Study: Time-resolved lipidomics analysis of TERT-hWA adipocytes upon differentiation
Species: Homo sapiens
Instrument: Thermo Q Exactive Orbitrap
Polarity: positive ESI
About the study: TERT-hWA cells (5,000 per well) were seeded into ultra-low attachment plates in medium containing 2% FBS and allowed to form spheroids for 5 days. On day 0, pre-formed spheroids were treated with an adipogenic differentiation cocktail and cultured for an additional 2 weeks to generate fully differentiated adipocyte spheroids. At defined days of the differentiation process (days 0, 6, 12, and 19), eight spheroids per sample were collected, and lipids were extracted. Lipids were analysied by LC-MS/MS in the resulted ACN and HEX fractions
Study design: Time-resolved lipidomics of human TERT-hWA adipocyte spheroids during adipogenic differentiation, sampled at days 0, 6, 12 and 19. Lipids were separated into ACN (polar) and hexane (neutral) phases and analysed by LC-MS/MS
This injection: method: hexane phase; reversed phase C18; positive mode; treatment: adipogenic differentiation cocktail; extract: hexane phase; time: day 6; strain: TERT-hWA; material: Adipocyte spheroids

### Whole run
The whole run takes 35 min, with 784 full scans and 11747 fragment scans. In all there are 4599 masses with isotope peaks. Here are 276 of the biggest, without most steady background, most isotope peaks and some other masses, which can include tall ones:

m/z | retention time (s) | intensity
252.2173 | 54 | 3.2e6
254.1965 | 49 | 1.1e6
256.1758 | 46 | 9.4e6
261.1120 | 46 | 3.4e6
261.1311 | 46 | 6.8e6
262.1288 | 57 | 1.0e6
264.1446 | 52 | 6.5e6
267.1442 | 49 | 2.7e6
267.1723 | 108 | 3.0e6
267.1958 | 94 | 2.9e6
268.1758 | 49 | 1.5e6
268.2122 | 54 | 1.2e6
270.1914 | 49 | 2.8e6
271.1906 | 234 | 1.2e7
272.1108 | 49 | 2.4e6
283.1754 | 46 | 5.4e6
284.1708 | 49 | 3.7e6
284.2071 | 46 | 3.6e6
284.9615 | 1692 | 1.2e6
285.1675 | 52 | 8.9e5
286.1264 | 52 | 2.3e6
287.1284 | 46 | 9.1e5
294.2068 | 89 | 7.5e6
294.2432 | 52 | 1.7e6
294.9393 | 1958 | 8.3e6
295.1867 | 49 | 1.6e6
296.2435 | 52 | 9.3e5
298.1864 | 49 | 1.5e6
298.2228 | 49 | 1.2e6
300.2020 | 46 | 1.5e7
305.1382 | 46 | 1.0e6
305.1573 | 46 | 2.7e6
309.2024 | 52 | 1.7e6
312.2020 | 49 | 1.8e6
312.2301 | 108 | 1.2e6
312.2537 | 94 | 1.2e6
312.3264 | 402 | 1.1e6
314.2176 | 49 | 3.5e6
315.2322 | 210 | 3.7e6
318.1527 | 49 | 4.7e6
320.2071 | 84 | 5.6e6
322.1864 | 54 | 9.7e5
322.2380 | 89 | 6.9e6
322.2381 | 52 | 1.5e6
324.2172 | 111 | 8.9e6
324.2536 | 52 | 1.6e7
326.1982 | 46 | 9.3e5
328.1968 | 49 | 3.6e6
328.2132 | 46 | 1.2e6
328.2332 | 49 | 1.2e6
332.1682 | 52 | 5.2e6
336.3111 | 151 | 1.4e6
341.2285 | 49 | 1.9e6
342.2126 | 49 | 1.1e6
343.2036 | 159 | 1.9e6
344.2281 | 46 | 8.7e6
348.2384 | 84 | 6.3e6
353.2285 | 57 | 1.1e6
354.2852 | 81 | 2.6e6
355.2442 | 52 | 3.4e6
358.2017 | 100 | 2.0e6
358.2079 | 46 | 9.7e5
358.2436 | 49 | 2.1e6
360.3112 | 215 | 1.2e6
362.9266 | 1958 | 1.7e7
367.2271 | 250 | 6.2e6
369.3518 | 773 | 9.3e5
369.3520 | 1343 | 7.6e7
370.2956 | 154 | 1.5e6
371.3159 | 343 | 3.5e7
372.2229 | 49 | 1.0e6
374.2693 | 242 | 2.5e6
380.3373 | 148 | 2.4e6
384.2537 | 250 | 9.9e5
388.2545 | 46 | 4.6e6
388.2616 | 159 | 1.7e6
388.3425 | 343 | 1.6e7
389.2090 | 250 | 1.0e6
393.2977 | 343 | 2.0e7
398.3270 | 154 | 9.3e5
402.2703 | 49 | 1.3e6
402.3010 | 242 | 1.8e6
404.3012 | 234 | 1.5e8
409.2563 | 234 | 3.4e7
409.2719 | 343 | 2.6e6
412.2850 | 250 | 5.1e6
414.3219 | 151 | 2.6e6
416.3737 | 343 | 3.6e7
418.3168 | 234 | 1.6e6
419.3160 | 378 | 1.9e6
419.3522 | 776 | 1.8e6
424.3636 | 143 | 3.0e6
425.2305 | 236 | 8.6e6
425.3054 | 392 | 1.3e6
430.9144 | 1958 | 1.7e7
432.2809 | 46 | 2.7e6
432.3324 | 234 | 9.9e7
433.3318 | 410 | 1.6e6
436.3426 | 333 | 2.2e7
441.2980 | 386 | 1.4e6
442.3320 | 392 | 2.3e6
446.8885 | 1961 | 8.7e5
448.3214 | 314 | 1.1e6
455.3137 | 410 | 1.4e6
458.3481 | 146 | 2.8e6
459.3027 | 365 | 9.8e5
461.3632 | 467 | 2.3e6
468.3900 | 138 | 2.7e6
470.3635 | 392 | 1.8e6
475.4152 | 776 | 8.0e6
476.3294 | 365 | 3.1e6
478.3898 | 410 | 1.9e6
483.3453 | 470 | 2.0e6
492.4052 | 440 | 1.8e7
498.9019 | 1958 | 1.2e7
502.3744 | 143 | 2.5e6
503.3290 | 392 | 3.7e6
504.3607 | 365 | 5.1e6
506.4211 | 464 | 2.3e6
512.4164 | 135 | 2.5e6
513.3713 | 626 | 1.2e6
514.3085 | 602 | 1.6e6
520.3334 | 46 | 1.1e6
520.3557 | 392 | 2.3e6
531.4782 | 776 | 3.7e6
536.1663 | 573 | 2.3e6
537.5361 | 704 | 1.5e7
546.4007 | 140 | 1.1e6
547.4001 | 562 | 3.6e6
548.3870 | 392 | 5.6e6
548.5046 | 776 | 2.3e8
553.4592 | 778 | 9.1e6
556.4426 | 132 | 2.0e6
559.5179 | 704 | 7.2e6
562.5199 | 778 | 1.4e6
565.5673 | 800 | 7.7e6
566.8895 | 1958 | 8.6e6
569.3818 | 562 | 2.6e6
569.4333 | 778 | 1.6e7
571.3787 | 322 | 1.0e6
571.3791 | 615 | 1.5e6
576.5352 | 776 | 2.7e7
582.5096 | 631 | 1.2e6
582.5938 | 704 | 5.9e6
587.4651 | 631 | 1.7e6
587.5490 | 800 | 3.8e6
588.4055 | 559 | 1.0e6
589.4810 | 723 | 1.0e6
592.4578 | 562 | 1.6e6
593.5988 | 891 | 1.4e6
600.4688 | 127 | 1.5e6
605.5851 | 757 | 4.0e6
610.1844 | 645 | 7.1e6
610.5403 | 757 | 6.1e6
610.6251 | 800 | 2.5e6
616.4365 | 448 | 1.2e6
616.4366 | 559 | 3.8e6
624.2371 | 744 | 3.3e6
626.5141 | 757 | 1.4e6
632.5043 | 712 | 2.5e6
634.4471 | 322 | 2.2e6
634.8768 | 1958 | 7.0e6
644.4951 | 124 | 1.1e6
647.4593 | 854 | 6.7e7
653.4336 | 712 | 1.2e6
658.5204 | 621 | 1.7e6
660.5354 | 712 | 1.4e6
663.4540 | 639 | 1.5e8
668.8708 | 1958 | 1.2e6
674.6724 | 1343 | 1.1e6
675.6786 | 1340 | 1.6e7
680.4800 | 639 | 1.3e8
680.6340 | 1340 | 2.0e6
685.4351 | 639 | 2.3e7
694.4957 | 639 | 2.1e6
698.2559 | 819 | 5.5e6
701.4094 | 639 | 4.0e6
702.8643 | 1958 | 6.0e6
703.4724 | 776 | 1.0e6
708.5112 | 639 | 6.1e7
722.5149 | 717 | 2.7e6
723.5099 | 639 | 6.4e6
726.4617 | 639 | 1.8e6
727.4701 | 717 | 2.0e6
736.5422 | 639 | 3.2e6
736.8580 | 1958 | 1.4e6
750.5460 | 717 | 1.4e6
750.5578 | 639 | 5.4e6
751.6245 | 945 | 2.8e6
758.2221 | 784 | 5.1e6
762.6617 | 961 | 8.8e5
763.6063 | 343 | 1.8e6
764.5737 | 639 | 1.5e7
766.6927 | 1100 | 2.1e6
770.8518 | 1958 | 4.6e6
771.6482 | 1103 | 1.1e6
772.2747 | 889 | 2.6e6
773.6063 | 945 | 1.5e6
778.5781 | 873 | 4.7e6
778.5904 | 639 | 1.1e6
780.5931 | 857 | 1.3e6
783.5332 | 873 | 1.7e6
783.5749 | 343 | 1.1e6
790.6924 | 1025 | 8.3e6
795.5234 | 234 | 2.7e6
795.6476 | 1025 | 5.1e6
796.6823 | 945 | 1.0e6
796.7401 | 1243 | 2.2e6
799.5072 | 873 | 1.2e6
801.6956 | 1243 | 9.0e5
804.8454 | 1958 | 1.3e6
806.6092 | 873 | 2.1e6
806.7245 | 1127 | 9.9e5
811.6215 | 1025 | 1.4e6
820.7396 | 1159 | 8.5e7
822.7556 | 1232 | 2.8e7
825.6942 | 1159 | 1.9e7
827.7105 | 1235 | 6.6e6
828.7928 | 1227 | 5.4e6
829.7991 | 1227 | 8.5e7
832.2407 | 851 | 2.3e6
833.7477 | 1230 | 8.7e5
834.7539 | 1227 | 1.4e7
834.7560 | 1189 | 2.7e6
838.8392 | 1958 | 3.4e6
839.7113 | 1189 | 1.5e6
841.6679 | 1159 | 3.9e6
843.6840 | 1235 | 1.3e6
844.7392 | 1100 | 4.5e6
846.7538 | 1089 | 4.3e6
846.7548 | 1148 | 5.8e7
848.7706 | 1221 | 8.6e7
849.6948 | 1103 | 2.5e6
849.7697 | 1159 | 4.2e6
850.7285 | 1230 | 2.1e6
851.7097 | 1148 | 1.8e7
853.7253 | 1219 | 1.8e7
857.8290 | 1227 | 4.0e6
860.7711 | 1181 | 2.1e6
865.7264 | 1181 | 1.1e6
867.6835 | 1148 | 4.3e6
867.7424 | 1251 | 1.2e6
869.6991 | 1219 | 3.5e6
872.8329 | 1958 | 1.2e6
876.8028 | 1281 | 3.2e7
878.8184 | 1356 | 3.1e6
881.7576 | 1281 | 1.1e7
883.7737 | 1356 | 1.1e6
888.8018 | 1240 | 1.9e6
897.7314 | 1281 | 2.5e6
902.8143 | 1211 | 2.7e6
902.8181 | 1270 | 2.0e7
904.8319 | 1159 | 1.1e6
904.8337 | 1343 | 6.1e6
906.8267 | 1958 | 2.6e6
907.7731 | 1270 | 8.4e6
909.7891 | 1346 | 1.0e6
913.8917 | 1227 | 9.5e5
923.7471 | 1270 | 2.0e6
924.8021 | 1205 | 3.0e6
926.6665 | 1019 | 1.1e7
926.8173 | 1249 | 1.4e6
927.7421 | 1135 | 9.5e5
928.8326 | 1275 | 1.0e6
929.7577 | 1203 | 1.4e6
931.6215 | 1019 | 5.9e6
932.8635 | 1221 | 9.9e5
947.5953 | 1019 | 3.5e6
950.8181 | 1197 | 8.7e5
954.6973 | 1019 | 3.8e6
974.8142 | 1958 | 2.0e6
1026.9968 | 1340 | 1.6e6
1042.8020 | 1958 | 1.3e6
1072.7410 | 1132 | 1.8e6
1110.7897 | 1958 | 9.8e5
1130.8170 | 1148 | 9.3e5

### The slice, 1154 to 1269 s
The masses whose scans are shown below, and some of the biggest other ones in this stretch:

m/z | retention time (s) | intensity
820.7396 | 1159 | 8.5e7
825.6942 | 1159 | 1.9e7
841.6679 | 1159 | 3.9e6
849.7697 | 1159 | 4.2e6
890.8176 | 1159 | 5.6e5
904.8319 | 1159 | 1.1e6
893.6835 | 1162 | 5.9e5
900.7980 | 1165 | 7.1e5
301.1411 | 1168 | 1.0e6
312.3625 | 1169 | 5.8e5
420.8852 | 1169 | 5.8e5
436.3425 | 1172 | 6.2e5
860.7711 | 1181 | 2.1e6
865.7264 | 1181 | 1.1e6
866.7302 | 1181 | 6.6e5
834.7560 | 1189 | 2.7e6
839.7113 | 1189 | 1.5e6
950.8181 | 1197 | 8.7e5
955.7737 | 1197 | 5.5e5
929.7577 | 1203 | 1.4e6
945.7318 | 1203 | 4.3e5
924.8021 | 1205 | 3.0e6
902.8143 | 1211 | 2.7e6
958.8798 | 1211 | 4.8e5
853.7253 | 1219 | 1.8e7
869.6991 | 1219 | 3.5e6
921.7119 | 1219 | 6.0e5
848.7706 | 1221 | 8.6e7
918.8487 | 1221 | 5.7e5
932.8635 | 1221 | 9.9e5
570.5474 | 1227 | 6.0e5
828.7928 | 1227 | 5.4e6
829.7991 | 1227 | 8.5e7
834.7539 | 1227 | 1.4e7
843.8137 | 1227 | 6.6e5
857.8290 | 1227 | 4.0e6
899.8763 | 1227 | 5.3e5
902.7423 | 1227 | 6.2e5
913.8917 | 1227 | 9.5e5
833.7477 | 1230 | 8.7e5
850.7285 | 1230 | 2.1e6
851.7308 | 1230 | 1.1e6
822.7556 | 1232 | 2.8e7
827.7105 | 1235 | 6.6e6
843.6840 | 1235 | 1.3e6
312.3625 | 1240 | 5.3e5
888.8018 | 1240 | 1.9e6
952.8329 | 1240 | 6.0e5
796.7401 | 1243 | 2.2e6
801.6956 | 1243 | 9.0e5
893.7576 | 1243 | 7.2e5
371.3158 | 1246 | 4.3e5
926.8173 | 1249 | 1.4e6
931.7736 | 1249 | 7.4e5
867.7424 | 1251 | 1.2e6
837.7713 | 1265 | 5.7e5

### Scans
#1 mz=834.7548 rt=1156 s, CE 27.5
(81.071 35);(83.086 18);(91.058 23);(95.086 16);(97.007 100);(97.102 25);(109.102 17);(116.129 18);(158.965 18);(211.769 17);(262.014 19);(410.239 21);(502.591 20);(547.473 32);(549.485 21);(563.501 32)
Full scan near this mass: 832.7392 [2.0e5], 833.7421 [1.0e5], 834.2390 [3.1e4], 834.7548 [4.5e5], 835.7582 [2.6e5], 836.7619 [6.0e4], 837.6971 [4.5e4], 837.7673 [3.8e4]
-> Ion formula probably C52H100NO6+.

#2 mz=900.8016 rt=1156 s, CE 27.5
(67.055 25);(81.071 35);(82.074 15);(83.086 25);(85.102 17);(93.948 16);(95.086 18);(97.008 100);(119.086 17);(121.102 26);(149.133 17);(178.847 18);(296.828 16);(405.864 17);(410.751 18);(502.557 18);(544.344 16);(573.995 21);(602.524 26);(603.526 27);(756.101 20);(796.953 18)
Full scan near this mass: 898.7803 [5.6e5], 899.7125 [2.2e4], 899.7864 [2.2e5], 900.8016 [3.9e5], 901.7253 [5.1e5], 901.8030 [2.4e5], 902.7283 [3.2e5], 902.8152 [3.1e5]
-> Ion formula probably C57H106NO6+. Much of the strong signal is not assigned to this ion.

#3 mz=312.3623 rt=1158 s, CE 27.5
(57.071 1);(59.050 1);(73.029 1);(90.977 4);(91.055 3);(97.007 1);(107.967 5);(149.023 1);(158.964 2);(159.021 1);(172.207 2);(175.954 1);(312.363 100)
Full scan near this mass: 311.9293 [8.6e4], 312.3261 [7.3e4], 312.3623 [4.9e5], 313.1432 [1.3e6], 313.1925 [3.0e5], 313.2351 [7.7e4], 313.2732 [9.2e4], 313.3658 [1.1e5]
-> Ion formula probably C21H46N+. This scan alone may not settle the call.

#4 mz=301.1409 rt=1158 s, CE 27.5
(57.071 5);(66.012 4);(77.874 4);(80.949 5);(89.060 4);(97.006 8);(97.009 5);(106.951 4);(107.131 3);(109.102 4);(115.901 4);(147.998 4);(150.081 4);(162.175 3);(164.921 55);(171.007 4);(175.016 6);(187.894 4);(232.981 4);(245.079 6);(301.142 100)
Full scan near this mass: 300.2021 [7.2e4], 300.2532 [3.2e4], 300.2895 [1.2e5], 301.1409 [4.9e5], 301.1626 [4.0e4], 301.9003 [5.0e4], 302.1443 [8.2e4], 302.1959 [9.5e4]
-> Ion formula C16H22NaO4+; adduct and structure open. This ion alone may not settle the call.

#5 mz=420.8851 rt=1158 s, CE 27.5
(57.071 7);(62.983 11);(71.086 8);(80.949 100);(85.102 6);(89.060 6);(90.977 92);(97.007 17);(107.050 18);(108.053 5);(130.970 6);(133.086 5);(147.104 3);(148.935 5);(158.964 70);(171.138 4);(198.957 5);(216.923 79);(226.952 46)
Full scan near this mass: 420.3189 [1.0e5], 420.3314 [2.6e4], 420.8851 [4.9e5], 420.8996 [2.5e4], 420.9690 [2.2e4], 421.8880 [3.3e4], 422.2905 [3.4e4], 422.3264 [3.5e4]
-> Reads as inorganic or metal-containing ion.

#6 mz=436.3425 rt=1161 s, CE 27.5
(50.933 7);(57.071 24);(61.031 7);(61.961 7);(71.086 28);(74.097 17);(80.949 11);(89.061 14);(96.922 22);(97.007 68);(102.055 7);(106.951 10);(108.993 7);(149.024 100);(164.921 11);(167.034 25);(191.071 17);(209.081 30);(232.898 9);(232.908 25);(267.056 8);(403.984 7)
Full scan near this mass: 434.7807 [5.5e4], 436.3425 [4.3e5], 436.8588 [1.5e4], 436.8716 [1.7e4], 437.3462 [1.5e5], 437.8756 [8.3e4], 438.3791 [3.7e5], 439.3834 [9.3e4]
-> C26H46NO4+; most likely C26H42O4 as [M+NH4]+. No structure assigned. Class: Benzene and substituted derivatives.
Candidates for C26H42O4 [M+NH4]+, with the chance of each:
Diisononyl phthalate, CC(C)CCCCCCOC(=O)c1ccccc1C(=O)OCCCCCCC(C)C 0.26
3-O-pentadecyl 1-O-propyl benzene-1,3-dicarboxylate, CCCCCCCCCCCCCCCOC(=O)c1cccc(C(=O)OCCC)c1 0.06
Dinonyl phthalate, CCCCCCCCCOC(=O)c1ccccc1C(=O)OCCCCCCCCC 0.04
bis(2-ethylheptyl) benzene-1,2-dicarboxylate, CCCCCC(CC)COC(=O)c1ccccc1C(=O)OCC(CC)CCCCC 0.04
none of these 0.60
Fragment ions:
57.071 = C4H9+
71.086 = C5H11+
149.024 = C8H5O3+
167.034 = C8H7O4+
191.071 = C11H11O3+
209.081 = C11H13O4+

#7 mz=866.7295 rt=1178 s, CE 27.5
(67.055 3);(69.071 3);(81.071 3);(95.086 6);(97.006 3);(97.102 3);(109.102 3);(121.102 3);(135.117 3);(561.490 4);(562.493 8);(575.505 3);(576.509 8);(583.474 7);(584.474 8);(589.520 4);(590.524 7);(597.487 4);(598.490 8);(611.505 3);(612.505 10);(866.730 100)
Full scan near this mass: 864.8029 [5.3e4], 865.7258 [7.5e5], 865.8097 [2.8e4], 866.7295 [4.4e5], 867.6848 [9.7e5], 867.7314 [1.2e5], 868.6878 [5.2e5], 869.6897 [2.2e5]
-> Ion formula probably C54H98NaO6+. What was isolated is the M+1 isotope of that ion.

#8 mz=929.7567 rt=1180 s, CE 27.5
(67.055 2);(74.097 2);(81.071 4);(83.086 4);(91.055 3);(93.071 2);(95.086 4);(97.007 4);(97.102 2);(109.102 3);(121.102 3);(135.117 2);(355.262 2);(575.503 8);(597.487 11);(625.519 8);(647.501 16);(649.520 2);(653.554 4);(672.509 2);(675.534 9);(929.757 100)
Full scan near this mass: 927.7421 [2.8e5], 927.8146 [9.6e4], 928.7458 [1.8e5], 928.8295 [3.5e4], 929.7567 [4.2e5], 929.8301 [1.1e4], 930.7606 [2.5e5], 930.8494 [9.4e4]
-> Ion formula C59H102NaO6+; adduct and structure open. This scan alone may not settle the call.
Fragment ions:
67.055 = C5H7+
81.071 = C6H9+
83.086 = C6H11+
91.055 = C7H7+
93.071 = C7H9+
95.086 = C7H11+
97.102 = C7H13+
109.102 = C8H13+
121.102 = C9H13+
135.117 = C10H15+
355.262 = C22H36NaO2+
575.503 = C35H68NaO4+
597.487 = C37H66NaO4+
625.519 = C39H70NaO4+
653.554 = C43H73O4+
675.534 = C43H72NaO4+
929.757 = precursor

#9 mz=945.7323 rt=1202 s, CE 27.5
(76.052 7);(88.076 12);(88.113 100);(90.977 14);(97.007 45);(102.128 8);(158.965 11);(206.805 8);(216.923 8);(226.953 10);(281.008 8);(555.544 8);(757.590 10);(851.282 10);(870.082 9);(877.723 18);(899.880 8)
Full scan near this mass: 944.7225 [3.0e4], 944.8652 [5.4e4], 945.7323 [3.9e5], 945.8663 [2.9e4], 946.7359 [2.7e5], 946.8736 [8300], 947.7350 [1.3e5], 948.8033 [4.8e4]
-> This mass peaks at the same time as that of scan 8, and the two masses fit one molecule, C59H102O6, as [M+Na]+ there and [M+K]+ here. So this ion is probably C59H102KO6+.

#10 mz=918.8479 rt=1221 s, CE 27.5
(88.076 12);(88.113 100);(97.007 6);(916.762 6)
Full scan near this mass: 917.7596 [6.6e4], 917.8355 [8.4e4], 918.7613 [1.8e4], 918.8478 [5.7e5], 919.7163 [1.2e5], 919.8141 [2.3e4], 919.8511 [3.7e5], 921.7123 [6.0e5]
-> Fragments with one fitting formula: 88.113 C5H14N+, 88.076 C4H10NO+. No confident formula. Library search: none.

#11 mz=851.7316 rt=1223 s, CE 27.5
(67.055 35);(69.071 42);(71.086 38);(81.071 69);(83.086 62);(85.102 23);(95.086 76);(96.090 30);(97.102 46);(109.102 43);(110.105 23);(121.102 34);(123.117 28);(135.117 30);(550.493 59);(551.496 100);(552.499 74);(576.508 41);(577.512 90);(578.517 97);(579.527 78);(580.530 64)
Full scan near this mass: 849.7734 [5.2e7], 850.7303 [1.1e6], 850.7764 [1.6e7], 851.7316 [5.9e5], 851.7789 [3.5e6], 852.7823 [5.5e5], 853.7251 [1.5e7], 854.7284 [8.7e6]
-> Fragments with one fitting formula: 135.117 C10H15+, 123.117 C9H15+, 121.102 C9H13+, 109.102 C8H13+, 97.102 C7H13+, 95.086 C7H11+, 85.102 C6H13+, 83.086 C6H11+, 81.071 C6H9+, 71.086 C5H11+, 69.071 C5H9+, 67.055 C5H7+. No confident formula. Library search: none. The spectrum may be mixed.

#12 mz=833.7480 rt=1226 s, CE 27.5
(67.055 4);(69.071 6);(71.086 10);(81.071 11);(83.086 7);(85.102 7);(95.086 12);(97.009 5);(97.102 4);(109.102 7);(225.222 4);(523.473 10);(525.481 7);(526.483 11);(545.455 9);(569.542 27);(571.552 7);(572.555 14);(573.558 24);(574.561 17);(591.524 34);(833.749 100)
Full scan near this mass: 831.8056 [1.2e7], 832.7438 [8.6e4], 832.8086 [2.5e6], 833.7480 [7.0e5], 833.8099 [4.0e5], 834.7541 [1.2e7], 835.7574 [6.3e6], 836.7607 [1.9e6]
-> Fragments with one fitting formula: 109.102 C8H13+, 97.102 C7H13+, 95.086 C7H11+, 85.102 C6H13+, 83.086 C6H11+, 81.071 C6H9+, 71.086 C5H11+, 69.071 C5H9+, 67.055 C5H7+. No confident formula. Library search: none.

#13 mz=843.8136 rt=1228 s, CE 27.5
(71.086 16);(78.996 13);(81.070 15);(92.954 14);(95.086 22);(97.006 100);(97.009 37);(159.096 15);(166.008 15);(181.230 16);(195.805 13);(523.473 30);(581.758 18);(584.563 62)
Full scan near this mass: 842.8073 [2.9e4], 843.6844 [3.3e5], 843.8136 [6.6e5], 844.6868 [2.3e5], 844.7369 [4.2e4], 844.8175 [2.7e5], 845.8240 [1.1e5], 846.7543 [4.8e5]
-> Fragments with one fitting formula: 95.086 C7H11+, 81.070 C6H9+, 71.086 C5H11+. No confident formula. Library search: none.

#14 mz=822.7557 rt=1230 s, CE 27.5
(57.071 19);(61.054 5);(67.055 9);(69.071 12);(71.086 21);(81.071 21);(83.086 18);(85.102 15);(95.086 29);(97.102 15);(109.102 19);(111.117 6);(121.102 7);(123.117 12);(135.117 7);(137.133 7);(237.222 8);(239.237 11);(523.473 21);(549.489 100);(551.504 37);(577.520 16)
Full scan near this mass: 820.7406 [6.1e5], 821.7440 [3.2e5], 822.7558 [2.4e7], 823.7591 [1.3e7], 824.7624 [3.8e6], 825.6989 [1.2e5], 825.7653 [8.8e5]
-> Lipid: TG 48:1 (C51H96O6, [M+NH4]+).
Fragment ions:
57.071 = C4H9+
67.055 = C5H7+
69.071 = C5H9+
71.086 = C5H11+
81.071 = C6H9+
83.086 = C6H11+
85.102 = C6H13+
95.086 = C7H11+
97.102 = C7H13+
109.102 = C8H13+
111.117 = C8H15+
121.102 = C9H13+
123.117 = C9H15+
135.117 = C10H15+
137.133 = C10H17+
237.222 = C16H29O+
239.237 = C16H31O+
523.473 = C33H63O4+
549.489 = C35H65O4+
551.504 = C35H67O4+
577.520 = C37H69O4+

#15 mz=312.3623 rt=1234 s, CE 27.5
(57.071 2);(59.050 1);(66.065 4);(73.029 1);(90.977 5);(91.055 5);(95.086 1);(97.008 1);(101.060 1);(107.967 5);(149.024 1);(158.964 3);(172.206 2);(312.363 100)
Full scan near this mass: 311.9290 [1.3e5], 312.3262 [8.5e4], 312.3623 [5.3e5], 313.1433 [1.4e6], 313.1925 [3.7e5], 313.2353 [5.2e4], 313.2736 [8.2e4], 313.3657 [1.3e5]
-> Fragments with one fitting formula: 172.206 C11H26N+, 101.060 C5H9O2+, 95.086 C7H11+, 91.055 C7H7+, 73.029 C3H5O2+. Commonly read as 91.055 (benzyl or tropylium), though other structures fit. No confident formula. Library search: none.

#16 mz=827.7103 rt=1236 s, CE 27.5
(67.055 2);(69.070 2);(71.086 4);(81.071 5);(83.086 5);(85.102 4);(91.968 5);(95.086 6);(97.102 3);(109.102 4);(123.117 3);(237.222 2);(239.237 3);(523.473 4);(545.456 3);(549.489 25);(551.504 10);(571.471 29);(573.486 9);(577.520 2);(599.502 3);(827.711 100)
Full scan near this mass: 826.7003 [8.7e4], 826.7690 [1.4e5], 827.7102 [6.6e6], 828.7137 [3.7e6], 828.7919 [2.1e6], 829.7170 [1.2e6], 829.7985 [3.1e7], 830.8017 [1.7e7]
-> Appears at about the same time as scan 14, and the two masses fit one molecule, C51H96O6, as [M+NH4]+ there and [M+Na]+ here. The ion is then C51H96NaO6+.
Fragment ions:
67.055 = C5H7+
69.070 = C5H9+
71.086 = C5H11+
81.071 = C6H9+
83.086 = C6H11+
85.102 = C6H13+
95.086 = C7H11+
97.102 = C7H13+
109.102 = C8H13+
123.117 = C9H15+
237.222 = C16H29O+
239.237 = C16H31O+
545.456 = C33H62NaO4+
571.471 = C35H64NaO4+
573.486 = C35H66NaO4+
599.502 = C37H68NaO4+
827.711 = precursor

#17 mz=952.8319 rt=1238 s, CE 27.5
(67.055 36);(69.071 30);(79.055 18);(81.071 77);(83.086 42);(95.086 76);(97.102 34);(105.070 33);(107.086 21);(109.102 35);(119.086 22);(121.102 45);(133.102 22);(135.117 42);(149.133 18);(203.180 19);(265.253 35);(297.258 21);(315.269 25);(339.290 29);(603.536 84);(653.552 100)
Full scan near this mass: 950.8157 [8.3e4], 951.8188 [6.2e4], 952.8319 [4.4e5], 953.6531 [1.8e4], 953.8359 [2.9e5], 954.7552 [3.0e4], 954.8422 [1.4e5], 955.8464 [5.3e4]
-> Level 3: TG 58:6 | C61H106O6 | [M+NH4]+.
Fragment ions:
67.055 = C5H7+
69.071 = C5H9+
79.055 = C6H7+
81.071 = C6H9+
83.086 = C6H11+
95.086 = C7H11+
97.102 = C7H13+
105.070 = C8H9+
107.086 = C8H11+
109.102 = C8H13+
119.086 = C9H11+
121.102 = C9H13+
133.102 = C10H13+
135.117 = C10H15+
149.133 = C11H17+
203.180 = C15H23+
265.253 = C18H33O+
297.258 = C22H33+
315.269 = C22H35O+
339.290 = C21H39O3+
603.536 = C39H71O4+
653.552 = C43H73O4+

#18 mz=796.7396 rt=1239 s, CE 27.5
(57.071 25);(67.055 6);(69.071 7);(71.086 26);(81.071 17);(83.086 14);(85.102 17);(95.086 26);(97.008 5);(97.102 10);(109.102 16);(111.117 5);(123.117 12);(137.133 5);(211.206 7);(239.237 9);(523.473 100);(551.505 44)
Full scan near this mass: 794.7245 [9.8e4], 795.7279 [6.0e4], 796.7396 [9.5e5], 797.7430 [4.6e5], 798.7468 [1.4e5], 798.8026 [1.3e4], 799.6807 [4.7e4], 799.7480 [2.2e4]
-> [M+NH4]+ of TG 46:0, C49H94O6 (rule-based lipid annotation).
Fragment ions:
57.071 = C4H9+
67.055 = C5H7+
69.071 = C5H9+
71.086 = C5H11+
81.071 = C6H9+
83.086 = C6H11+
85.102 = C6H13+
95.086 = C7H11+
97.102 = C7H13+
109.102 = C8H13+
111.117 = C8H15+
123.117 = C9H15+
137.133 = C10H17+
211.206 = C14H27O+
239.237 = C16H31O+
523.473 = C33H63O4+
551.505 = C35H67O4+

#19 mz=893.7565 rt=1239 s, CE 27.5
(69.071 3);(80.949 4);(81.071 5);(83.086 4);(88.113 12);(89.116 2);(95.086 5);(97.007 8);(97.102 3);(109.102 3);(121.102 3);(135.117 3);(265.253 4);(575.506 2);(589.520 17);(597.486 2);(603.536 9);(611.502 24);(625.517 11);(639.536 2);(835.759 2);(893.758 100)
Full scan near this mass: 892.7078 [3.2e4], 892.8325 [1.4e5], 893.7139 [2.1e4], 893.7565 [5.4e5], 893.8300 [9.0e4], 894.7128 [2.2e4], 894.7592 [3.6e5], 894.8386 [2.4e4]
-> C56H102NaO6+; most likely C56H102O6 as [M+Na]+. No structure assigned.
Fragment ions:
69.071 = C5H9+
81.071 = C6H9+
83.086 = C6H11+
95.086 = C7H11+
97.102 = C7H13+
109.102 = C8H13+
121.102 = C9H13+
135.117 = C10H15+
575.506 = C37H67O4+
597.486 = C37H66NaO4+
611.502 = C38H68NaO4+
835.759 = C56H99O4+
893.758 = precursor

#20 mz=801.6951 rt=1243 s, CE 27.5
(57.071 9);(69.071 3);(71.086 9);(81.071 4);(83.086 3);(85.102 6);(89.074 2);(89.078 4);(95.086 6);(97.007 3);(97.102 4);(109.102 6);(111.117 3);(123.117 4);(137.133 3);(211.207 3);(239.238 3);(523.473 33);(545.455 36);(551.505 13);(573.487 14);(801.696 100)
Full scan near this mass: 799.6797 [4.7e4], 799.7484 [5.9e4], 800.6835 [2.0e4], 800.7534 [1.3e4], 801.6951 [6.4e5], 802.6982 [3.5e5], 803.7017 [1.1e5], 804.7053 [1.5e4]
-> Comes out with scan 18, and together they fit one molecule, C49H94O6, as [M+NH4]+ there and [M+Na]+ here. So this ion is probably C49H94NaO6+.
Fragment ions:
57.071 = C4H9+
69.071 = C5H9+
71.086 = C5H11+
81.071 = C6H9+
83.086 = C6H11+
85.102 = C6H13+
95.086 = C7H11+
97.102 = C7H13+
109.102 = C8H13+
111.117 = C8H15+
123.117 = C9H15+
137.133 = C10H17+
211.207 = C14H27O+
239.238 = C16H31O+
545.455 = C33H62NaO4+
573.487 = C35H66NaO4+
801.696 = precursor

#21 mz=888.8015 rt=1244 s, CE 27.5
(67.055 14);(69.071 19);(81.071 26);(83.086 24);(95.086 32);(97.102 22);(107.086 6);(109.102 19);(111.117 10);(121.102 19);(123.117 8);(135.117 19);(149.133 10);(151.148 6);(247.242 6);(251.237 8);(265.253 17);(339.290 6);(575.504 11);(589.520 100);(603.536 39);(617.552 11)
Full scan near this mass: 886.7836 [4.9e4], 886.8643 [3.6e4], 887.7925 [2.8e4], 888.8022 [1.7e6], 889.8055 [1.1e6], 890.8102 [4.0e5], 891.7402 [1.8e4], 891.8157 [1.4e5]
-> Comes out with scan 19, and the two masses fit one molecule, C56H102O6, as [M+Na]+ there and [M+NH4]+ here. [M+NH4]+ of TG 53:3, C56H102O6 (rule-based lipid annotation).
Fragment ions:
67.055 = C5H7+
69.071 = C5H9+
81.071 = C6H9+
83.086 = C6H11+
95.086 = C7H11+
97.102 = C7H13+
107.086 = C8H11+
109.102 = C8H13+
111.117 = C8H15+
121.102 = C9H13+
123.117 = C9H15+
135.117 = C10H15+
149.133 = C11H17+
151.148 = C11H19+
247.242 = C18H31+
251.237 = C17H31O+
265.253 = C18H33O+
339.290 = C21H39O3+
575.504 = C37H67O4+
589.520 = C38H69O4+
603.536 = C39H71O4+
617.552 = C40H73O4+

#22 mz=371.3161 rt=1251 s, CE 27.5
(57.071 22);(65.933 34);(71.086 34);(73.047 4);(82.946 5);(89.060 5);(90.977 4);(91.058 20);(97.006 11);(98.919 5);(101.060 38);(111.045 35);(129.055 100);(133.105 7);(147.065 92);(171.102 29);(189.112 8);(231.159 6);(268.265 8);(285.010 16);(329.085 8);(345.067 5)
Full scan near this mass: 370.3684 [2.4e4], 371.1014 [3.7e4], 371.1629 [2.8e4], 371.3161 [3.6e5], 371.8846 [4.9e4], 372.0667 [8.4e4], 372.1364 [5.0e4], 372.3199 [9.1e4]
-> Likely Di(2-ethylhexyl) adipate, CCCCC(CC)COC(=O)CCCCC(=O)OCC(CC)CCCC (C22H42O4, [M+H]+). Class: Fatty Acyls.
Candidates for C22H42O4 [M+H]+, with the chance of each:
Di(2-ethylhexyl) adipate, CCCCC(CC)COC(=O)CCCCC(=O)OCC(CC)CCCC 0.85
none of these 0.15
Fragment ions:
57.071 = C4H9+ from *CCCC
71.086 = C5H11+
101.060 = C5H9O2+
111.045 = C6H7O2+
129.055 = C6H9O3+
147.065 = C6H11O4+
171.102 = C9H15O3+
189.112 = C9H17O4+ loss of C13H26
231.159 = C12H23O4+ loss of C10H20

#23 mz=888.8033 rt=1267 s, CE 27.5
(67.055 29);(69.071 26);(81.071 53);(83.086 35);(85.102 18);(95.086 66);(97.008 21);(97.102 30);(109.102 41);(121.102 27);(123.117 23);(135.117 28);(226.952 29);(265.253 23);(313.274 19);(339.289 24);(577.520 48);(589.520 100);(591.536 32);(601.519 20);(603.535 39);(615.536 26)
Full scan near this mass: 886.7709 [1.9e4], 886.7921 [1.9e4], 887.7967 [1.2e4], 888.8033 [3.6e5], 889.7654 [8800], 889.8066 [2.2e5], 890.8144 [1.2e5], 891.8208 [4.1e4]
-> This mass peaks at the same time as that of scan 19, and the two masses fit one molecule, C56H102O6, as [M+Na]+ there and [M+NH4]+ here. Lipid: TG 53:3 (C56H102O6, [M+NH4]+).
Fragment ions:
67.055 = C5H7+
69.071 = C5H9+
81.071 = C6H9+
83.086 = C6H11+
85.102 = C6H13+
95.086 = C7H11+
97.102 = C7H13+
109.102 = C8H13+
121.102 = C9H13+
123.117 = C9H15+
135.117 = C10H15+
265.253 = C18H33O+
313.274 = C19H37O3+
577.520 = C37H69O4+
589.520 = C38H69O4+
591.536 = C38H71O4+
615.536 = C40H71O4+

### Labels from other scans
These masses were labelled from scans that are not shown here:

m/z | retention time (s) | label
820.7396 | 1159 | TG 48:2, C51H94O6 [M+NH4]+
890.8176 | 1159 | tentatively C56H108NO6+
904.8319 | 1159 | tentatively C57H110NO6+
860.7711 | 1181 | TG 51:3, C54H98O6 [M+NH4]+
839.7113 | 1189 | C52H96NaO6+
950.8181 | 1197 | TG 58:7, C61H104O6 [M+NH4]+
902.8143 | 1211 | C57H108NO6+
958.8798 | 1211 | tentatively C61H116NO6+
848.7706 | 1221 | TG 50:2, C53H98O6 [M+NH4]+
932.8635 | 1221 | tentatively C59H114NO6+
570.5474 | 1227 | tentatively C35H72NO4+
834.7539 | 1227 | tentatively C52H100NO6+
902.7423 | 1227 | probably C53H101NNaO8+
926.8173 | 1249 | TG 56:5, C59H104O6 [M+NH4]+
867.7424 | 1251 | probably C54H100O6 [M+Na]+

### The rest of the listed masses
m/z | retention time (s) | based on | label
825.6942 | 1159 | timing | probably [M+Na]+ of the molecule that gives 820.7396 (TG 48:2)
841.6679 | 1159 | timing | probably [M+K]+ of the molecule that gives 820.7396 (TG 48:2)
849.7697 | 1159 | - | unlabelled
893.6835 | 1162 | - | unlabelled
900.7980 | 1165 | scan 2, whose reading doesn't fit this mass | unlabelled
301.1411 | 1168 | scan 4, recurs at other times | probably C16H22NaO4+ (perhaps background, or a peak's tail)
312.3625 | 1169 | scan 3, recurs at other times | tentatively C21H46N+ (perhaps background, or a peak's tail)
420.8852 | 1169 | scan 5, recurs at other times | probably an inorganic or metal-containing ion (perhaps background, or a peak's tail)
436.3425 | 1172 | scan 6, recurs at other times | probably C26H42O4 [M+NH4]+ (perhaps background, or a peak's tail)
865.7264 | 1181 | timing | probably [M+Na]+ of the molecule that gives 860.7711 (TG 51:3)
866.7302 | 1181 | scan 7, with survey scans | probably an isotope peak of 865.7264
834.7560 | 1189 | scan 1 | tentatively C52H100NO6+
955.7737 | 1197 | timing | probably [M+Na]+ of the molecule that gives 950.8181 (TG 58:7)
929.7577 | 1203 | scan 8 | probably C59H102NaO6+, which with 924.8021 and 945.7318 fits [M+Na]+ of C59H102O6
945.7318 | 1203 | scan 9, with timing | probably [M+K]+ of the molecule that gives 929.7577 (C59H102O6)
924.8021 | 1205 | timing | probably [M+NH4]+ of the molecule that gives 929.7577 (C59H102O6)
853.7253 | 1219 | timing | probably [M+Na]+ of the molecule that gives 848.7706 (TG 50:2)
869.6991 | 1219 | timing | probably [M+K]+ of the molecule that gives 848.7706 (TG 50:2)
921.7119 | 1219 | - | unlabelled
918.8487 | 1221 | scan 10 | unlabelled
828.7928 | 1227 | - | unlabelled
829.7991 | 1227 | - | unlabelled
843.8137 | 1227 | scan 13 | unlabelled
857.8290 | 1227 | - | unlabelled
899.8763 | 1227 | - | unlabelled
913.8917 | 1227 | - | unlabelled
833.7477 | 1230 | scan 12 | unlabelled
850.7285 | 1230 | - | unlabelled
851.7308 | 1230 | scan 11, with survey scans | probably an isotope peak of 850.7285
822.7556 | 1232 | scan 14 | TG 48:1, C51H96O6 [M+NH4]+
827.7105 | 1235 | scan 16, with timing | probably [M+Na]+ of the molecule that gives 822.7556 (TG 48:1)
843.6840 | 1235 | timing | probably [M+K]+ of the molecule that gives 822.7556 (TG 48:1)
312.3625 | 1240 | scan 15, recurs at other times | unlabelled (perhaps background, or a peak's tail)
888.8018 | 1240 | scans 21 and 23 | TG 53:3, C56H102O6 [M+NH4]+
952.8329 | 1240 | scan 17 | TG 58:6, C61H106O6 [M+NH4]+
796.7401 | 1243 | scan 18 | TG 46:0, C49H94O6 [M+NH4]+
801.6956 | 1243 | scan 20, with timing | probably [M+Na]+ of the molecule that gives 796.7401 (TG 46:0)
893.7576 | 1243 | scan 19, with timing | probably [M+Na]+ of the molecule that gives 888.8018 (TG 53:3)
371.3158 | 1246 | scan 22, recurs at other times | likely Di(2-ethylhexyl) adipate, C22H42O4 [M+H]+, usually a lab contaminant (perhaps background, or a peak's tail)
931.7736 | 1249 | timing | probably [M+Na]+ of the molecule that gives 926.8173 (TG 56:5)
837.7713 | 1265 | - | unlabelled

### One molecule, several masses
- At 1159 s, 3 masses probably come from one molecule, TG 48:2 (C51H94O6): 820.7396 [M+NH4]+, 825.6942 [M+Na]+ and 841.6679 [M+K]+.
- At 1181 s, 2 masses probably come from one molecule, TG 51:3 (C54H98O6): 860.7711 [M+NH4]+ and 865.7264 [M+Na]+.
- At 1197 s, 2 masses probably come from one molecule, TG 58:7 (C61H104O6): 950.8181 [M+NH4]+ and 955.7737 [M+Na]+.
- At 1203 s, 3 masses probably come from one molecule, C59H102O6: 929.7577 [M+Na]+, 924.8021 [M+NH4]+ and 945.7318 [M+K]+.
- At 1221 s, 3 masses probably come from one molecule, TG 50:2 (C53H98O6): 848.7706 [M+NH4]+, 853.7253 [M+Na]+ and 869.6991 [M+K]+.
- At 1232 s, 3 masses probably come from one molecule, TG 48:1 (C51H96O6): 822.7556 [M+NH4]+, 827.7105 [M+Na]+ and 843.6840 [M+K]+.
- At 1240 s, 2 masses probably come from one molecule, TG 53:3 (C56H102O6): 888.8018 [M+NH4]+ and 893.7576 [M+Na]+.
- At 1243 s, 2 masses probably come from one molecule, TG 46:0 (C49H94O6): 796.7401 [M+NH4]+ and 801.6956 [M+Na]+.
- At 1249 s, 2 masses probably come from one molecule, TG 56:5 (C59H104O6): 926.8173 [M+NH4]+ and 931.7736 [M+Na]+.